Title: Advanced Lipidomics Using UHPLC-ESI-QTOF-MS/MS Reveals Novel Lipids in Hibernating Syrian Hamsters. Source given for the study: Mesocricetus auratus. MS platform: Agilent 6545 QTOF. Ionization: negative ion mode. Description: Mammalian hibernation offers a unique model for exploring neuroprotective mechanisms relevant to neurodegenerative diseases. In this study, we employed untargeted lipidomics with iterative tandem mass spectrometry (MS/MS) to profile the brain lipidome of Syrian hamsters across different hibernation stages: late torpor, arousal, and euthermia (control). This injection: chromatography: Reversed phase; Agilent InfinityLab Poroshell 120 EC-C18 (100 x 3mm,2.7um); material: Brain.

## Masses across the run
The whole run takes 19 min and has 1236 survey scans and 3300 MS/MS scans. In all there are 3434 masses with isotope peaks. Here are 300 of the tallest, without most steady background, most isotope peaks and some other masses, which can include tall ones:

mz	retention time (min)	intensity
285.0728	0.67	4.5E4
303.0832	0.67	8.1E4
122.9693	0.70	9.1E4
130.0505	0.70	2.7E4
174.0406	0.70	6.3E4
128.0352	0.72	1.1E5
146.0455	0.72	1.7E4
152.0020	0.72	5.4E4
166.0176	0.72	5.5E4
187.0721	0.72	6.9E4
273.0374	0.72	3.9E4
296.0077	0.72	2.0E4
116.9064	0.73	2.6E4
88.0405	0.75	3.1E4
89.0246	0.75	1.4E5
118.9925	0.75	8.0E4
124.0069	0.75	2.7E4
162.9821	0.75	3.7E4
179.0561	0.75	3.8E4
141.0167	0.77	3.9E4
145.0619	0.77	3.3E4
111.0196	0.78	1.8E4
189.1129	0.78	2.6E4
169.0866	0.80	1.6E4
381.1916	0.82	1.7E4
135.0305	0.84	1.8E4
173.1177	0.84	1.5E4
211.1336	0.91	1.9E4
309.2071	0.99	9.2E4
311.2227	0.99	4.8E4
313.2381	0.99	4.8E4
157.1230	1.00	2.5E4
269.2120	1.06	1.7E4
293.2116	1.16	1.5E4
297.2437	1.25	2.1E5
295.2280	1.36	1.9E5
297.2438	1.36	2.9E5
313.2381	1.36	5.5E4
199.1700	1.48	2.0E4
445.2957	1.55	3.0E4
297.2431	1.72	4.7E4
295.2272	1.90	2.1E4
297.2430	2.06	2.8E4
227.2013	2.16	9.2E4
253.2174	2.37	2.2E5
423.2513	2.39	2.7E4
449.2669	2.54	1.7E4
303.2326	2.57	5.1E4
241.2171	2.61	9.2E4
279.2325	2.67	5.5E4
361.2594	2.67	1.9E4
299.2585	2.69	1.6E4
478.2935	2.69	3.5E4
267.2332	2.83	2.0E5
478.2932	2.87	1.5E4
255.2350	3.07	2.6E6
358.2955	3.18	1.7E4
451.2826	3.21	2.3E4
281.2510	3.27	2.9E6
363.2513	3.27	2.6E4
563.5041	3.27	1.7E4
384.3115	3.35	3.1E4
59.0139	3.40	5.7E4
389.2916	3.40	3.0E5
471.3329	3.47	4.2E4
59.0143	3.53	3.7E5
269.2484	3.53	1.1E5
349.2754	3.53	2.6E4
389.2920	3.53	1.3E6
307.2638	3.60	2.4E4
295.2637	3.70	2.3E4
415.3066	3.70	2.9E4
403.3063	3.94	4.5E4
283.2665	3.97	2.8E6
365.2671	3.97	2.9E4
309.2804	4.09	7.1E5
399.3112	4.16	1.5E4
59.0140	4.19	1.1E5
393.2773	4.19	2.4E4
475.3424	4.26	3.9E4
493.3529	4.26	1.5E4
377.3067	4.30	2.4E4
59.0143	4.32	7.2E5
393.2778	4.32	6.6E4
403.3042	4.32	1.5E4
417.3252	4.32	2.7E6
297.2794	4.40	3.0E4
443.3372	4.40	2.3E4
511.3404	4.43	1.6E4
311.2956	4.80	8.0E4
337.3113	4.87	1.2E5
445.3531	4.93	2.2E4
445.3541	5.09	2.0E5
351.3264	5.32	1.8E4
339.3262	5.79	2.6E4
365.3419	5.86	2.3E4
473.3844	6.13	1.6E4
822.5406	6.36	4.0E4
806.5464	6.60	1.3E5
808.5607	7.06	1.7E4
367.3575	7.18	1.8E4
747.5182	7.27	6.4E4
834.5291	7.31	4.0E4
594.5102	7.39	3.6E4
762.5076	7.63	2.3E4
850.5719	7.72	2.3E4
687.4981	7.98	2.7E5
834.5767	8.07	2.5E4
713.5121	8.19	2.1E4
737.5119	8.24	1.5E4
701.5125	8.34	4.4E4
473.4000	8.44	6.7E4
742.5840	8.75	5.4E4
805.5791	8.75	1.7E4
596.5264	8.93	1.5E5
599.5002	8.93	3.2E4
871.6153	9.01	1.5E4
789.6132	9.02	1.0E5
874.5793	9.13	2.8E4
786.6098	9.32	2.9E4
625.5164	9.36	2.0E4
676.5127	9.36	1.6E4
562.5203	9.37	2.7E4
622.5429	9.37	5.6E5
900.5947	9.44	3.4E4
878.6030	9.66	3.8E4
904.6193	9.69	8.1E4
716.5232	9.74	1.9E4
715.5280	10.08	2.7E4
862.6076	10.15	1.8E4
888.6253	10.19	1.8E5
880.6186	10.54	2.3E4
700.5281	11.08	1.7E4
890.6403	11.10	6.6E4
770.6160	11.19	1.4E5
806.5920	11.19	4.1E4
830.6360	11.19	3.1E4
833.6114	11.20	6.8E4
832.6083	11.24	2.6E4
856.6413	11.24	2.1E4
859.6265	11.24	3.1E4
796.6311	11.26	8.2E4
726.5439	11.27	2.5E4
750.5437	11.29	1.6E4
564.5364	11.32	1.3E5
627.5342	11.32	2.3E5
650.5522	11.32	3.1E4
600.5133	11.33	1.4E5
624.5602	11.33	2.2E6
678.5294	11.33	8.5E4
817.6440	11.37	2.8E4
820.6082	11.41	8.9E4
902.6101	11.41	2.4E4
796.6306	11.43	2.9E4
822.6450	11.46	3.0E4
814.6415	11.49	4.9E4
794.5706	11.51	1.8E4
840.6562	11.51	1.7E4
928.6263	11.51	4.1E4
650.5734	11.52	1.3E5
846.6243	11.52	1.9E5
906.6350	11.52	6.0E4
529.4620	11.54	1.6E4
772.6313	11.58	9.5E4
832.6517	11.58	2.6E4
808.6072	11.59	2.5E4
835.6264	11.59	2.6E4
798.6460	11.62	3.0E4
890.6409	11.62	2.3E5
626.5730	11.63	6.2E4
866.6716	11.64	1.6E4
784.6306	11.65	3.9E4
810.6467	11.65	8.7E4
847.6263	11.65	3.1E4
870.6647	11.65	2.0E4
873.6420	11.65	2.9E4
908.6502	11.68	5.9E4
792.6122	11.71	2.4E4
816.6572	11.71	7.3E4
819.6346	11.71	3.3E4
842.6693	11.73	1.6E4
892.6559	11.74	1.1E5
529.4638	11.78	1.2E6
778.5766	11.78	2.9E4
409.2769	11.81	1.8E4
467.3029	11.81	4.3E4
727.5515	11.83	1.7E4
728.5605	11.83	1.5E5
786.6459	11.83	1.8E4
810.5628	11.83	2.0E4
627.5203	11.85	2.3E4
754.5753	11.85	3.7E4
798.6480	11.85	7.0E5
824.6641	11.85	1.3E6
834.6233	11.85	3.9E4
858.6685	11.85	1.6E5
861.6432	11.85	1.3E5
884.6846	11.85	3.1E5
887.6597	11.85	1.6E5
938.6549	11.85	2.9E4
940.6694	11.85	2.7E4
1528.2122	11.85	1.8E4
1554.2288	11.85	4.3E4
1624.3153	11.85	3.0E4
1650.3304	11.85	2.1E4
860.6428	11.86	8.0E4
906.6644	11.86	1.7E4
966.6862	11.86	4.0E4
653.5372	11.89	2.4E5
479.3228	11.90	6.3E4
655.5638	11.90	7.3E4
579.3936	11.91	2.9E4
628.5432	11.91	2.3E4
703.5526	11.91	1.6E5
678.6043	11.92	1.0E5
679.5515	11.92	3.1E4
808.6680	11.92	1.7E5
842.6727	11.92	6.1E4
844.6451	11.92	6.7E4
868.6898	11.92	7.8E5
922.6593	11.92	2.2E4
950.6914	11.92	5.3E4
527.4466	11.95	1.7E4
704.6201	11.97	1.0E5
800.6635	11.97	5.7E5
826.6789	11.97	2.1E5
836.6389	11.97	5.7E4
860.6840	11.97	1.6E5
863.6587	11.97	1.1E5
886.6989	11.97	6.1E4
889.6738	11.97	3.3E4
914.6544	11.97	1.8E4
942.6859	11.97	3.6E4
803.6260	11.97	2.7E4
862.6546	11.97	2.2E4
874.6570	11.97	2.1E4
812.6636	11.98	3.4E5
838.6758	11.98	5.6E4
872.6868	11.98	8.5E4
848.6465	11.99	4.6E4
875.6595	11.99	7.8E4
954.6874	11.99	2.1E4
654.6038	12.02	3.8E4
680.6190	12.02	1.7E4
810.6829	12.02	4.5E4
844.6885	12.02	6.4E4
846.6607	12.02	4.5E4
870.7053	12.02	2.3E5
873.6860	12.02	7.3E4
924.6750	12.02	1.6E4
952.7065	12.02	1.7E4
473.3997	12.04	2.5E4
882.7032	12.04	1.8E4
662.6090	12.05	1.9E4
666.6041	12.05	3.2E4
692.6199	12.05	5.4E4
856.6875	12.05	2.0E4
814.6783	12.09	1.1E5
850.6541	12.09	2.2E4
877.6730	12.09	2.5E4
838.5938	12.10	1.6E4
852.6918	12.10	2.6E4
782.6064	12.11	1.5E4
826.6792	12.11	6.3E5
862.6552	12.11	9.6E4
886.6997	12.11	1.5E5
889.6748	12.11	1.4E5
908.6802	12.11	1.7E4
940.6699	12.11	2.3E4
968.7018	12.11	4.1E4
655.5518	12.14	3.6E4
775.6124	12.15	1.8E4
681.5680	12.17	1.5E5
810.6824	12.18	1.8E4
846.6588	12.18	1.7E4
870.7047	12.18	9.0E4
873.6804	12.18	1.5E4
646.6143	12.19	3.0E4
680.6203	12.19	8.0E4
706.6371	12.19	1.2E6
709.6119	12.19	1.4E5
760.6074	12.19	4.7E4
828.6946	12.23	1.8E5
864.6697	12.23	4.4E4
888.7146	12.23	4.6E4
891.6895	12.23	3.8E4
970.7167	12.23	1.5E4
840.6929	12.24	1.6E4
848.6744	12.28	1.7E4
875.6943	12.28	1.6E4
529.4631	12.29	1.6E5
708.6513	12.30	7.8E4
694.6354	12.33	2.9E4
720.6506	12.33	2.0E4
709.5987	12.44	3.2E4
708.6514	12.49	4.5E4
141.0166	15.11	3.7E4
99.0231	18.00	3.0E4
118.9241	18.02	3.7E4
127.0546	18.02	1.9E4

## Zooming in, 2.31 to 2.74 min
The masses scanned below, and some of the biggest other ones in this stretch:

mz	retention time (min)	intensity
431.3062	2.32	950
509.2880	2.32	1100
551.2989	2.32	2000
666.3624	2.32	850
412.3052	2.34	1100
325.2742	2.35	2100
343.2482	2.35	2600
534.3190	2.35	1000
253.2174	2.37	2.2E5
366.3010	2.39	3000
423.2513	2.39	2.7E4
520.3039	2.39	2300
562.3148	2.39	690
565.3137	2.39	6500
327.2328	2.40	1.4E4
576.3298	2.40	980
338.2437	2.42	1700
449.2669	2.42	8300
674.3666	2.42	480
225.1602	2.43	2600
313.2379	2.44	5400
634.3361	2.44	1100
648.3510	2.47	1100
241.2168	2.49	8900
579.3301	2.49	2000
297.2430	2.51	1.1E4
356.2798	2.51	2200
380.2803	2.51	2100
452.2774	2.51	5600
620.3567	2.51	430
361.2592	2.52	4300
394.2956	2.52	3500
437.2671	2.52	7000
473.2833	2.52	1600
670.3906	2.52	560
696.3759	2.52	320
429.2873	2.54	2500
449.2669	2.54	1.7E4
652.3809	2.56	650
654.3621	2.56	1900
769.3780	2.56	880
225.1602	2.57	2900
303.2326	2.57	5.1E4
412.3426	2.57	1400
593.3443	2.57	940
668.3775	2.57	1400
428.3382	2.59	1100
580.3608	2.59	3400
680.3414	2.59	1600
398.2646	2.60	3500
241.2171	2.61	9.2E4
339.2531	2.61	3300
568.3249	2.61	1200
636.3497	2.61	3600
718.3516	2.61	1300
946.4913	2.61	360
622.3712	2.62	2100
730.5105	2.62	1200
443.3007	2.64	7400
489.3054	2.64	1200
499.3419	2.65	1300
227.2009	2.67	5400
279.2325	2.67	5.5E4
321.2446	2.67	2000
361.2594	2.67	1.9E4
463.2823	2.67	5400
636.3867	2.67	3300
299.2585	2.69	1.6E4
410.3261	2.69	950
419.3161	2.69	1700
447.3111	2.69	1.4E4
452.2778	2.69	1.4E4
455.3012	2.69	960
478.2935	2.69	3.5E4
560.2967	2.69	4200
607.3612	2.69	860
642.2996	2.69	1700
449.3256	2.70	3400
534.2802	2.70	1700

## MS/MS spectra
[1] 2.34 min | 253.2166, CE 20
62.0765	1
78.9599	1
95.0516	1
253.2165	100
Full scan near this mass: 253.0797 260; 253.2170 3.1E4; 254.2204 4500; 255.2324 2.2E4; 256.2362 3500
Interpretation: Ion formula C16H29O2-; adduct and structure open.

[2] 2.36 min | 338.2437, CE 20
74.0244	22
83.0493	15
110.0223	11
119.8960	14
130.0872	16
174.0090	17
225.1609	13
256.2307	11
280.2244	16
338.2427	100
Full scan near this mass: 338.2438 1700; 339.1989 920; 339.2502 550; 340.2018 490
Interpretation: Best ion formula, uncertain: C18H32N3O3-. This ion alone may not settle the call.

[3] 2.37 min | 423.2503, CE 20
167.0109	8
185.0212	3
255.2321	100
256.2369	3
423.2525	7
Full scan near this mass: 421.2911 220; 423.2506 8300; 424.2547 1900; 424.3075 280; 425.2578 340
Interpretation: [M-H]- of C20H41O7P; a weak lead is CCCCCCCCCCCCCCCC(=O)OCC(O)COP(=O)(O)OC or something close to it.
Peak formulas, by exact mass: 423.2525 = precursor | 255.2321 = C16H31O2- (loss of C4H9O5P) | 167.0109 = C4H8O5P-

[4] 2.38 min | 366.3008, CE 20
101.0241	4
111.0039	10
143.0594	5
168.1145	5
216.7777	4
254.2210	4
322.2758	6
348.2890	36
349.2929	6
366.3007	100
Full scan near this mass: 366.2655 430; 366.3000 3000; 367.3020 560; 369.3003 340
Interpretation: Ion formula C22H40NO3-; adduct and structure open.
Peak formulas, by exact mass: 366.3007 = precursor | 348.2890 = C22H38NO2- (loss of H2O) | 322.2758 = C20H36NO2- (loss of C2H4O) | 101.0241 = C4H5O3-

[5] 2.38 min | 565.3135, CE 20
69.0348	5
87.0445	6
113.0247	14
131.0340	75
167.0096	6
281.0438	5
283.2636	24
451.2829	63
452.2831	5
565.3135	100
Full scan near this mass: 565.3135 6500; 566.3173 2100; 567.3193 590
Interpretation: Best ion formula, uncertain: C27H50O10P-.
Peak formulas, by exact mass: 565.3135 = precursor | 451.2829 = C22H44O7P- (loss of C5H6O3) | 283.2636 = C18H35O2- | 131.0340 = C5H7O4- | 113.0247 = C5H5O3- | 87.0445 = C4H7O2- | 69.0348 = C4H5O-

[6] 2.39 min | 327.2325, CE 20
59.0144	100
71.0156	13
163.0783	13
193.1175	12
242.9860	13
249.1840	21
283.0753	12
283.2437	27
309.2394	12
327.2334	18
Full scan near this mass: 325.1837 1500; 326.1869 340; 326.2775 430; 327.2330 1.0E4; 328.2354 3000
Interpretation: Tentatively the lipid FA 22:6 (C22H32O2, [M-H]-).
Peak formulas, by exact mass: 327.2334 = precursor | 283.2437 = C21H31- (loss of CO2) | 59.0144 = C2H3O2-

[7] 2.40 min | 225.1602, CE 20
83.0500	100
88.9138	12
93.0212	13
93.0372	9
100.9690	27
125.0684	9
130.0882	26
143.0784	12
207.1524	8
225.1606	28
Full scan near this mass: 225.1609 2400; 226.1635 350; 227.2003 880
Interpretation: Best ion formula, uncertain: C12H21N2O2-. This scan alone may not settle the call.
Peak formulas, by exact mass: 225.1606 = precursor | 93.0212 = C5H3NO-• | 83.0500 = C5H7O- (loss of C7H14N2O)
Candidates for C12H22N2O2 [M-H]-, with the chance of each: 1,8-diazacyclotetradeca-7,14-diene-7,14-diol, OC1=NCCCCCC(O)=NCCCCC1 10% | something else 90%

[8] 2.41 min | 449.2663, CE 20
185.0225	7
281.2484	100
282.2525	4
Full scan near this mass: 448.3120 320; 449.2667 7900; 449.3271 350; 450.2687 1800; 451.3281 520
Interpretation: Likely formula C22H43O7P ([M-H]-, ion C22H42O7P-).
Peak formulas, by exact mass: 281.2484 = C18H33O2- (loss of C4H9O5P) | 185.0225 = C4H10O6P-
Candidates for C22H43O7P [M-H]-, with the chance of each: CCCCCCCCC=CCCCCCCCC(=O)OCC(O)COP(=O)(O)OC 47% | CCCCCCCCC=CCCCCCCCC(=O)OC(CO)COP(=O)(O)OC 17% | (2-methoxy-3-phosphonooxypropyl) (Z)-octadec-9-enoate, CCCCCCCCC=CCCCCCCCC(=O)OCC(COP(=O)(O)O)OC 4% | something else 32%

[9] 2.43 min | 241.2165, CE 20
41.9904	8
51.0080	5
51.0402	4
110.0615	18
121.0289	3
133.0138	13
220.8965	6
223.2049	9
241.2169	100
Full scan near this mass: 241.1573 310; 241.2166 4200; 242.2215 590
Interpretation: Likely formula C15H30O2 ([M-H]-, ion C15H29O2-).

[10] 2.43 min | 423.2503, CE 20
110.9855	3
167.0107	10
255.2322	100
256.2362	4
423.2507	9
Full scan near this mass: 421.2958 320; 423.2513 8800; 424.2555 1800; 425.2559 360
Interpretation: [M-H]- of C20H41O7P; a weak lead is CCCCCCCCCCCCCCCC(=O)OCC(O)COP(=O)(O)OC or something close to it.
Peak formulas, by exact mass: 423.2507 = precursor | 255.2322 = C16H31O2- (loss of C4H9O5P) | 167.0107 = C4H8O5P-

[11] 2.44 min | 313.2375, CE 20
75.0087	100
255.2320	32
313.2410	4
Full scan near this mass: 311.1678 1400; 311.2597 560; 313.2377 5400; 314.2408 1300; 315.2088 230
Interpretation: Best ion formula, uncertain: C18H33O4-.
Peak formulas, by exact mass: 313.2410 = precursor | 255.2320 = C16H31O2- (loss of C2H2O2) | 75.0087 = C2H3O3-

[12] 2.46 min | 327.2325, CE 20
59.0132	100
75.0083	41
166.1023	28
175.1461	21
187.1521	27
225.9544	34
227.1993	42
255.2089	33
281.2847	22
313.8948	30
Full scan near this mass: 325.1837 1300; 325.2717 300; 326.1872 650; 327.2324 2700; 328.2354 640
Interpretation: Ion formula C22H31O2-; adduct and structure open. Some main peaks are unassigned, so the spectrum may be mixed.

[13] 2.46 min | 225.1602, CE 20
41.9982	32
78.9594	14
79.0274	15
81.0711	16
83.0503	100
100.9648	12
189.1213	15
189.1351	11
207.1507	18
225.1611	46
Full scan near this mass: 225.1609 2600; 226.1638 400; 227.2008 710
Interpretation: Likely formula C12H22N2O2 ([M-H]-, ion C12H21N2O2-).
Peak formulas, by exact mass: 225.1611 = precursor | 207.1507 = C12H19N2O- (loss of H2O) | 83.0503 = C5H7O- (loss of C7H14N2O) | 81.0711 = C6H9- (loss of C6H12N2O2) | 41.9982 = CNO- (loss of C11H21NO)
Candidates for C12H22N2O2 [M-H]-, with the chance of each: 1,8-diazacyclotetradeca-7,14-diene-7,14-diol, OC1=NCCCCCC(O)=NCCCCC1 12% | something else 88%

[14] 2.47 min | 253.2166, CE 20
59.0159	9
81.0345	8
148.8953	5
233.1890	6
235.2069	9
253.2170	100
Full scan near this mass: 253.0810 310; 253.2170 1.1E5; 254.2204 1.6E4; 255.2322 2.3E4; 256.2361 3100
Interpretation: Likely formula C16H30O2 ([M-H]-, ion C16H29O2-).

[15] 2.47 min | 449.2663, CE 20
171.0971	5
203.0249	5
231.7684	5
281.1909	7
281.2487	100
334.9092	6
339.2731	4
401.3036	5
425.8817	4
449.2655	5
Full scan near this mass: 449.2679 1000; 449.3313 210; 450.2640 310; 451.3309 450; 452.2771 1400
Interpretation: Best ion formula, uncertain: C22H42O7P-.
Peak formulas, by exact mass: 449.2655 = precursor | 281.2487 = C18H33O2- (loss of C4H9O5P) | 281.1909 = C20H25O-

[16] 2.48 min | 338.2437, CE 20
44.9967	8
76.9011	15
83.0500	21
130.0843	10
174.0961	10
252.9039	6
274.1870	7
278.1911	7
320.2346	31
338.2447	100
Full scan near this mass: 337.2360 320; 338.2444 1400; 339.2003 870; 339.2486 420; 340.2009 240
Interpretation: Best ion formula, uncertain: C18H32N3O3-. This ion alone may not settle the call.

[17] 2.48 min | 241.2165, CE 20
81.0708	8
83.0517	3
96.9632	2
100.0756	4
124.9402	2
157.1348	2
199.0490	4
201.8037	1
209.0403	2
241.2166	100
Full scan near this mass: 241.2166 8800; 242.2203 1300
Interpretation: Likely formula C15H30O2 ([M-H]-, ion C15H29O2-).

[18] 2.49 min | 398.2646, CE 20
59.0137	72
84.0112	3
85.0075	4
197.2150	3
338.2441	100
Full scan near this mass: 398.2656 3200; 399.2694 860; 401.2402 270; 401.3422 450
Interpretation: Best ion formula, uncertain: C20H36N3O5-.
Peak formulas, by exact mass: 338.2441 = C18H32N3O3- (loss of C2H4O2) | 59.0137 = C2H3O2-

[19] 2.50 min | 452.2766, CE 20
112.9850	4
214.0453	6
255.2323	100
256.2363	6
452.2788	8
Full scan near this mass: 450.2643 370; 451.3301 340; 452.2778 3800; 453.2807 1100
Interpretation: [M-H]- of LPE 16:0, C21H44NO7P (rule-based lipid annotation). Branching and the place of the chain on the backbone are not determined.
Peak formulas, by exact mass: 452.2788 = precursor | 255.2323 = C16H31O2- (loss of C5H12NO5P)

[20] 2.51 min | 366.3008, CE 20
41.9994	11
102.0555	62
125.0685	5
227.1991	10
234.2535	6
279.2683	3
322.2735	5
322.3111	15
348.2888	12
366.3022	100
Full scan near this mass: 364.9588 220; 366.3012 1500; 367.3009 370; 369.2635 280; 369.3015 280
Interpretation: Likely formula C22H41NO3 ([M-H]-, ion C22H40NO3-).
Peak formulas, by exact mass: 366.3022 = precursor | 348.2888 = C22H38NO2- (loss of H2O) | 322.3111 = C21H40NO- (loss of CO2) | 322.2735 = C20H36NO2- (loss of C2H4O) | 279.2683 = C19H35O- (loss of C3H5NO2) | 102.0555 = C4H8NO2- | 41.9994 = CNO-

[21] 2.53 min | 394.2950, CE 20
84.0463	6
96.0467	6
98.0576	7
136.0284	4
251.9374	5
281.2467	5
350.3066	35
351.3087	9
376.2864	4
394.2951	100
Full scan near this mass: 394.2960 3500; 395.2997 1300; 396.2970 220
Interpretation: Likely formula C23H41NO4 ([M-H]-, ion C23H40NO4-).
Peak formulas, by exact mass: 394.2951 = precursor | 376.2864 = C23H38NO3- (loss of H2O) | 350.3066 = C22H40NO2- (loss of CO2) | 281.2467 = C18H33O2- (loss of C5H7NO2)

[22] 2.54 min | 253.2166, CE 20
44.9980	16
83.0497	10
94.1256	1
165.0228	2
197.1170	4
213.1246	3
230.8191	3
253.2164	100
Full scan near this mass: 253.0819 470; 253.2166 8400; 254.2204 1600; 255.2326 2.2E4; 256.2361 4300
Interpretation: Best ion formula, uncertain: C16H29O2-.
Peak formulas, by exact mass: 253.2164 = precursor | 83.0497 = C5H7O- (loss of C11H22O) | 44.9980 = CHO2-

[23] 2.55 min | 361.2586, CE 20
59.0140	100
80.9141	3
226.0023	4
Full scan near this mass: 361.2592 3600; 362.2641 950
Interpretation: Best ion formula, uncertain: C19H37O6-.
Peak formulas, by exact mass: 59.0140 = C2H3O2-

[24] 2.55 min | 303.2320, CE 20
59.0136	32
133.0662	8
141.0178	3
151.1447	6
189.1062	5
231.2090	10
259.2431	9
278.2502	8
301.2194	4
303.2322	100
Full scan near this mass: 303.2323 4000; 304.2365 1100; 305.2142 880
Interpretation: Likely formula C20H32O2 ([M-H]-, ion C20H31O2-).
Peak formulas, by exact mass: 303.2322 = precursor | 259.2431 = C19H31- (loss of CO2) | 133.0662 = C9H9O- (loss of C11H22O) | 59.0136 = C2H3O2-

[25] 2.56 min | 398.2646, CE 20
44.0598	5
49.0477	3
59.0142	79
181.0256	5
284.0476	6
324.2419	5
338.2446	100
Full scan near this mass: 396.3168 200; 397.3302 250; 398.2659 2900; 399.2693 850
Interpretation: Best ion formula, uncertain: C20H36N3O5-.
Peak formulas, by exact mass: 338.2446 = C18H32N3O3- (loss of C2H4O2) | 181.0256 = C7H5N2O4- | 59.0142 = C2H3O2-

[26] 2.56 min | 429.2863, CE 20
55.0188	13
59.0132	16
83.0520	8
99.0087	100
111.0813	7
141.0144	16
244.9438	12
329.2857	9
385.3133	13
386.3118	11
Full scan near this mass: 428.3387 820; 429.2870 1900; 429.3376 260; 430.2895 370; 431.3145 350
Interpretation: Low-mass fragments fit 111.0813 C7H11O-, 99.0087 C4H3O3-, 59.0132 C2H3O2-, 55.0188 C3H3O-. Tentative formulas, best first: C24H37N4O3-, score 0.11. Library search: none.

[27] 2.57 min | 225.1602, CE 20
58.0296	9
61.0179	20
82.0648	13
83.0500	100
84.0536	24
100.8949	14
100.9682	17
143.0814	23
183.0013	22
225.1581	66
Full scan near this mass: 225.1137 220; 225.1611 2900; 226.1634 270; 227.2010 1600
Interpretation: Low-mass fragments fit 83.0500 C5H7O-, 58.0296 C2H4NO-. Tentative formulas, best first: C12H21N2O2-, score 0.32. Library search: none.

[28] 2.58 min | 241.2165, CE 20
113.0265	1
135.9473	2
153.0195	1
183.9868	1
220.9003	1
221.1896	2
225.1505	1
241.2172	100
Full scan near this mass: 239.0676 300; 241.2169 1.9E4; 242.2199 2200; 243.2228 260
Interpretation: Likely formula C15H30O2 ([M-H]-, ion C15H29O2-).

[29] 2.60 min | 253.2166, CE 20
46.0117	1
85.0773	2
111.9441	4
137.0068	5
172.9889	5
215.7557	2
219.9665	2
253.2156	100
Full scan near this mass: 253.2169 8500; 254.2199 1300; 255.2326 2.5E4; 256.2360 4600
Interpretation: Best ion formula, uncertain: C16H29O2-. May be an in-source fragment.

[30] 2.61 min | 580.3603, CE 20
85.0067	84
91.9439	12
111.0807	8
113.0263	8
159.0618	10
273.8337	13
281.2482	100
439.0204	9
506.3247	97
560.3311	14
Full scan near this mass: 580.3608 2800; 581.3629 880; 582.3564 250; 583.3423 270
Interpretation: Tentatively the lipid LPC 18:1 (C26H52NO7P, [M+CH3COO]-). This spectrum alone may not be enough to confirm it.
Peak formulas, by exact mass: 506.3247 = C25H49NO7P- (loss of C3H6O2) | 281.2482 = C18H33O2- | 111.0807 = C7H11O- | 85.0067 = H6O3P-

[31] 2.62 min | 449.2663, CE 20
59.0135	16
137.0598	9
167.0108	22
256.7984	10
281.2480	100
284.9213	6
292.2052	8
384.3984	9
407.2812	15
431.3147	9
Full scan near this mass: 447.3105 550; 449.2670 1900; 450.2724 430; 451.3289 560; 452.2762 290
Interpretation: Ion formula C22H42O7P-; adduct and structure open. Likely class: Glycerophospholipids.
Peak formulas, by exact mass: 281.2480 = C18H33O2- (loss of C4H9O5P) | 167.0108 = C4H8O5P- | 137.0598 = C8H9O2- | 59.0135 = C2H3O2-

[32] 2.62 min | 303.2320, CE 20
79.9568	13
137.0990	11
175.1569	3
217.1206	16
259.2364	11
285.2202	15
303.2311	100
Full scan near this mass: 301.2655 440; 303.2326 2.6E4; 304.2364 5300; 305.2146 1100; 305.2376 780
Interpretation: Best ion formula, uncertain: C20H31O2-.

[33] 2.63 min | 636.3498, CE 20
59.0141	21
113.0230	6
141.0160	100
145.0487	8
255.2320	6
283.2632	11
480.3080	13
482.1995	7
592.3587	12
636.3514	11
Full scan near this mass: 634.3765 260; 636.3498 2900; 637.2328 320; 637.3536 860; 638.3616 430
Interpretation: Best ion formula, uncertain: C30H55NO11P-. Some main peaks are unassigned, so the spectrum may be mixed.

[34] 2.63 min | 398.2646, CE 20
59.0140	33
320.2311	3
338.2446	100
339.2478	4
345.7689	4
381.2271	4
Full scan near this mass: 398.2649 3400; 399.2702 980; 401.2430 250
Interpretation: Best ion formula, uncertain: C20H36N3O5-.
Peak formulas, by exact mass: 338.2446 = C18H32N3O3- (loss of C2H4O2) | 59.0140 = C2H3O2-

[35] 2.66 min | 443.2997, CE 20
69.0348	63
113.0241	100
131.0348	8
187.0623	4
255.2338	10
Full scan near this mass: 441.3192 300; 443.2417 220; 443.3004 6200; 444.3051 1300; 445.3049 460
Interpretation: Best ion formula, uncertain: C24H43O7-.
Peak formulas, by exact mass: 131.0348 = C5H7O4- | 113.0241 = C5H5O3- | 69.0348 = C4H5O-

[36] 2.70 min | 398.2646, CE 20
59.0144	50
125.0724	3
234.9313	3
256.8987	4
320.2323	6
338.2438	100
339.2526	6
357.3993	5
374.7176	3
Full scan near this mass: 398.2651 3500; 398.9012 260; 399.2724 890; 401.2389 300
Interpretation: Best ion formula, uncertain: C20H36N3O5-.
Peak formulas, by exact mass: 338.2438 = C18H32N3O3- (loss of C2H4O2) | 320.2323 = C18H30N3O2- (loss of C2H6O3) | 59.0144 = C2H3O2-

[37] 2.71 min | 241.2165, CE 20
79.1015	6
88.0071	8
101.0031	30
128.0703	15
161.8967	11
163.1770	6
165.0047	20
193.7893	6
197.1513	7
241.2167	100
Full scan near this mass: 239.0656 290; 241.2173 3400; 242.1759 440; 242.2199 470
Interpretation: Best ion formula, uncertain: C15H29O2-.

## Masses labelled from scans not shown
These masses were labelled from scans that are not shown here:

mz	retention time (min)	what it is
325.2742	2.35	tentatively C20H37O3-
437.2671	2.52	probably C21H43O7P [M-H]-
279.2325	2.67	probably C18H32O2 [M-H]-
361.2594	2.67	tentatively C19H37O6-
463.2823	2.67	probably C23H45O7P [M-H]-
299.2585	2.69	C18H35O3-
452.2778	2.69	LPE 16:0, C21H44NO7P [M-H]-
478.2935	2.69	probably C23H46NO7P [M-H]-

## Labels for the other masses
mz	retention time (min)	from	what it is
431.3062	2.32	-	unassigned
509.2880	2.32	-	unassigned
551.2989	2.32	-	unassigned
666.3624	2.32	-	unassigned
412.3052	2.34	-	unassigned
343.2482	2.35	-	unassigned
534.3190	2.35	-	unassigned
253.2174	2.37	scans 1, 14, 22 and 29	probably C16H30O2 [M-H]-
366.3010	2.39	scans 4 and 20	probably C22H41NO3 [M-H]-
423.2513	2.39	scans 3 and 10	tentatively CCCCCCCCCCCCCCCC(=O)OCC(O)COP(=O)(O)OC or an isomer, C20H41O7P [M-H]-
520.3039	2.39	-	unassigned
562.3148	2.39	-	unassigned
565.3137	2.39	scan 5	tentatively C27H50O10P-
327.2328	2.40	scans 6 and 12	tentatively FA 22:6, C22H32O2 [M-H]-
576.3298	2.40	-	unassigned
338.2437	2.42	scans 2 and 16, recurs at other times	tentatively C18H32N3O3- (perhaps background, or a peak's tail)
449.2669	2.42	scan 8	probably C22H43O7P [M-H]-
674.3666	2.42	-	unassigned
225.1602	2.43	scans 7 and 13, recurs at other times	probably C12H22N2O2 [M-H]- (perhaps background, or a peak's tail)
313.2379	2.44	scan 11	tentatively C18H33O4-
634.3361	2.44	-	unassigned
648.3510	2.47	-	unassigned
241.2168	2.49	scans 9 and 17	probably C15H30O2 [M-H]-
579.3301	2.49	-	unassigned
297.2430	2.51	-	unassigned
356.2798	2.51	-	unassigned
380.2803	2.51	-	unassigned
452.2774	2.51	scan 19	LPE 16:0, C21H44NO7P [M-H]-
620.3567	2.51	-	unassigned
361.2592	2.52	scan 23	tentatively C19H37O6-
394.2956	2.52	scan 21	probably C23H41NO4 [M-H]-
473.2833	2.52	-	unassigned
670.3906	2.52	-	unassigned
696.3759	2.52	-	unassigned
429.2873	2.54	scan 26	unassigned
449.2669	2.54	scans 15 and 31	tentatively C22H42O7P-
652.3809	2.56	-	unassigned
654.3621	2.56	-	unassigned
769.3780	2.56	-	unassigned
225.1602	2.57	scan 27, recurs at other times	unassigned (perhaps background, or a peak's tail)
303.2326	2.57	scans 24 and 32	probably C20H32O2 [M-H]-
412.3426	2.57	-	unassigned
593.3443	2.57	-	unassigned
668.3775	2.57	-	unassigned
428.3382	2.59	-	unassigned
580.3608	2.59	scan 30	tentatively LPC 18:1, C26H52NO7P [M+CH3COO]-
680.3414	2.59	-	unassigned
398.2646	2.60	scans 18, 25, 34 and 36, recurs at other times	tentatively C20H36N3O5- (perhaps background, or a peak's tail)
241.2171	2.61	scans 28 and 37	probably C15H30O2 [M-H]-
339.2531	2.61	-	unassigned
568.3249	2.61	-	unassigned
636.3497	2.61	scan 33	tentatively C30H55NO11P- (the spectrum may be mixed)
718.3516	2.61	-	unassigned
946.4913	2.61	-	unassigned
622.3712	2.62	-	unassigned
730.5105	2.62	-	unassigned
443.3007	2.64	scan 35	tentatively C24H43O7-
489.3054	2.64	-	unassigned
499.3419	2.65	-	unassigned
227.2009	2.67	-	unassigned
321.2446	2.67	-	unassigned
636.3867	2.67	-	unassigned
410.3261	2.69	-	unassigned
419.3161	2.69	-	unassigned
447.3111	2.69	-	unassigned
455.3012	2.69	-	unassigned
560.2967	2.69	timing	probably [M-H+CH3COONa]- of the molecule that gives 478.2935 (C23H46NO7P)
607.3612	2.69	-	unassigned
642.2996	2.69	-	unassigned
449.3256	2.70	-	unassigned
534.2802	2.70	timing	probably [M-H+CH3COONa]- of the molecule that gives 452.2778 (LPE 16:0)

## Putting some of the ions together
- At 2.69 min, 2 masses probably come from one molecule, LPE 16:0 (C21H44NO7P): 452.2778 [M-H]- and 534.2802 [M-H+CH3COONa]-.
- At 2.69 min, 2 masses probably come from one molecule, C23H46NO7P: 478.2935 [M-H]- and 560.2967 [M-H+CH3COONa]-.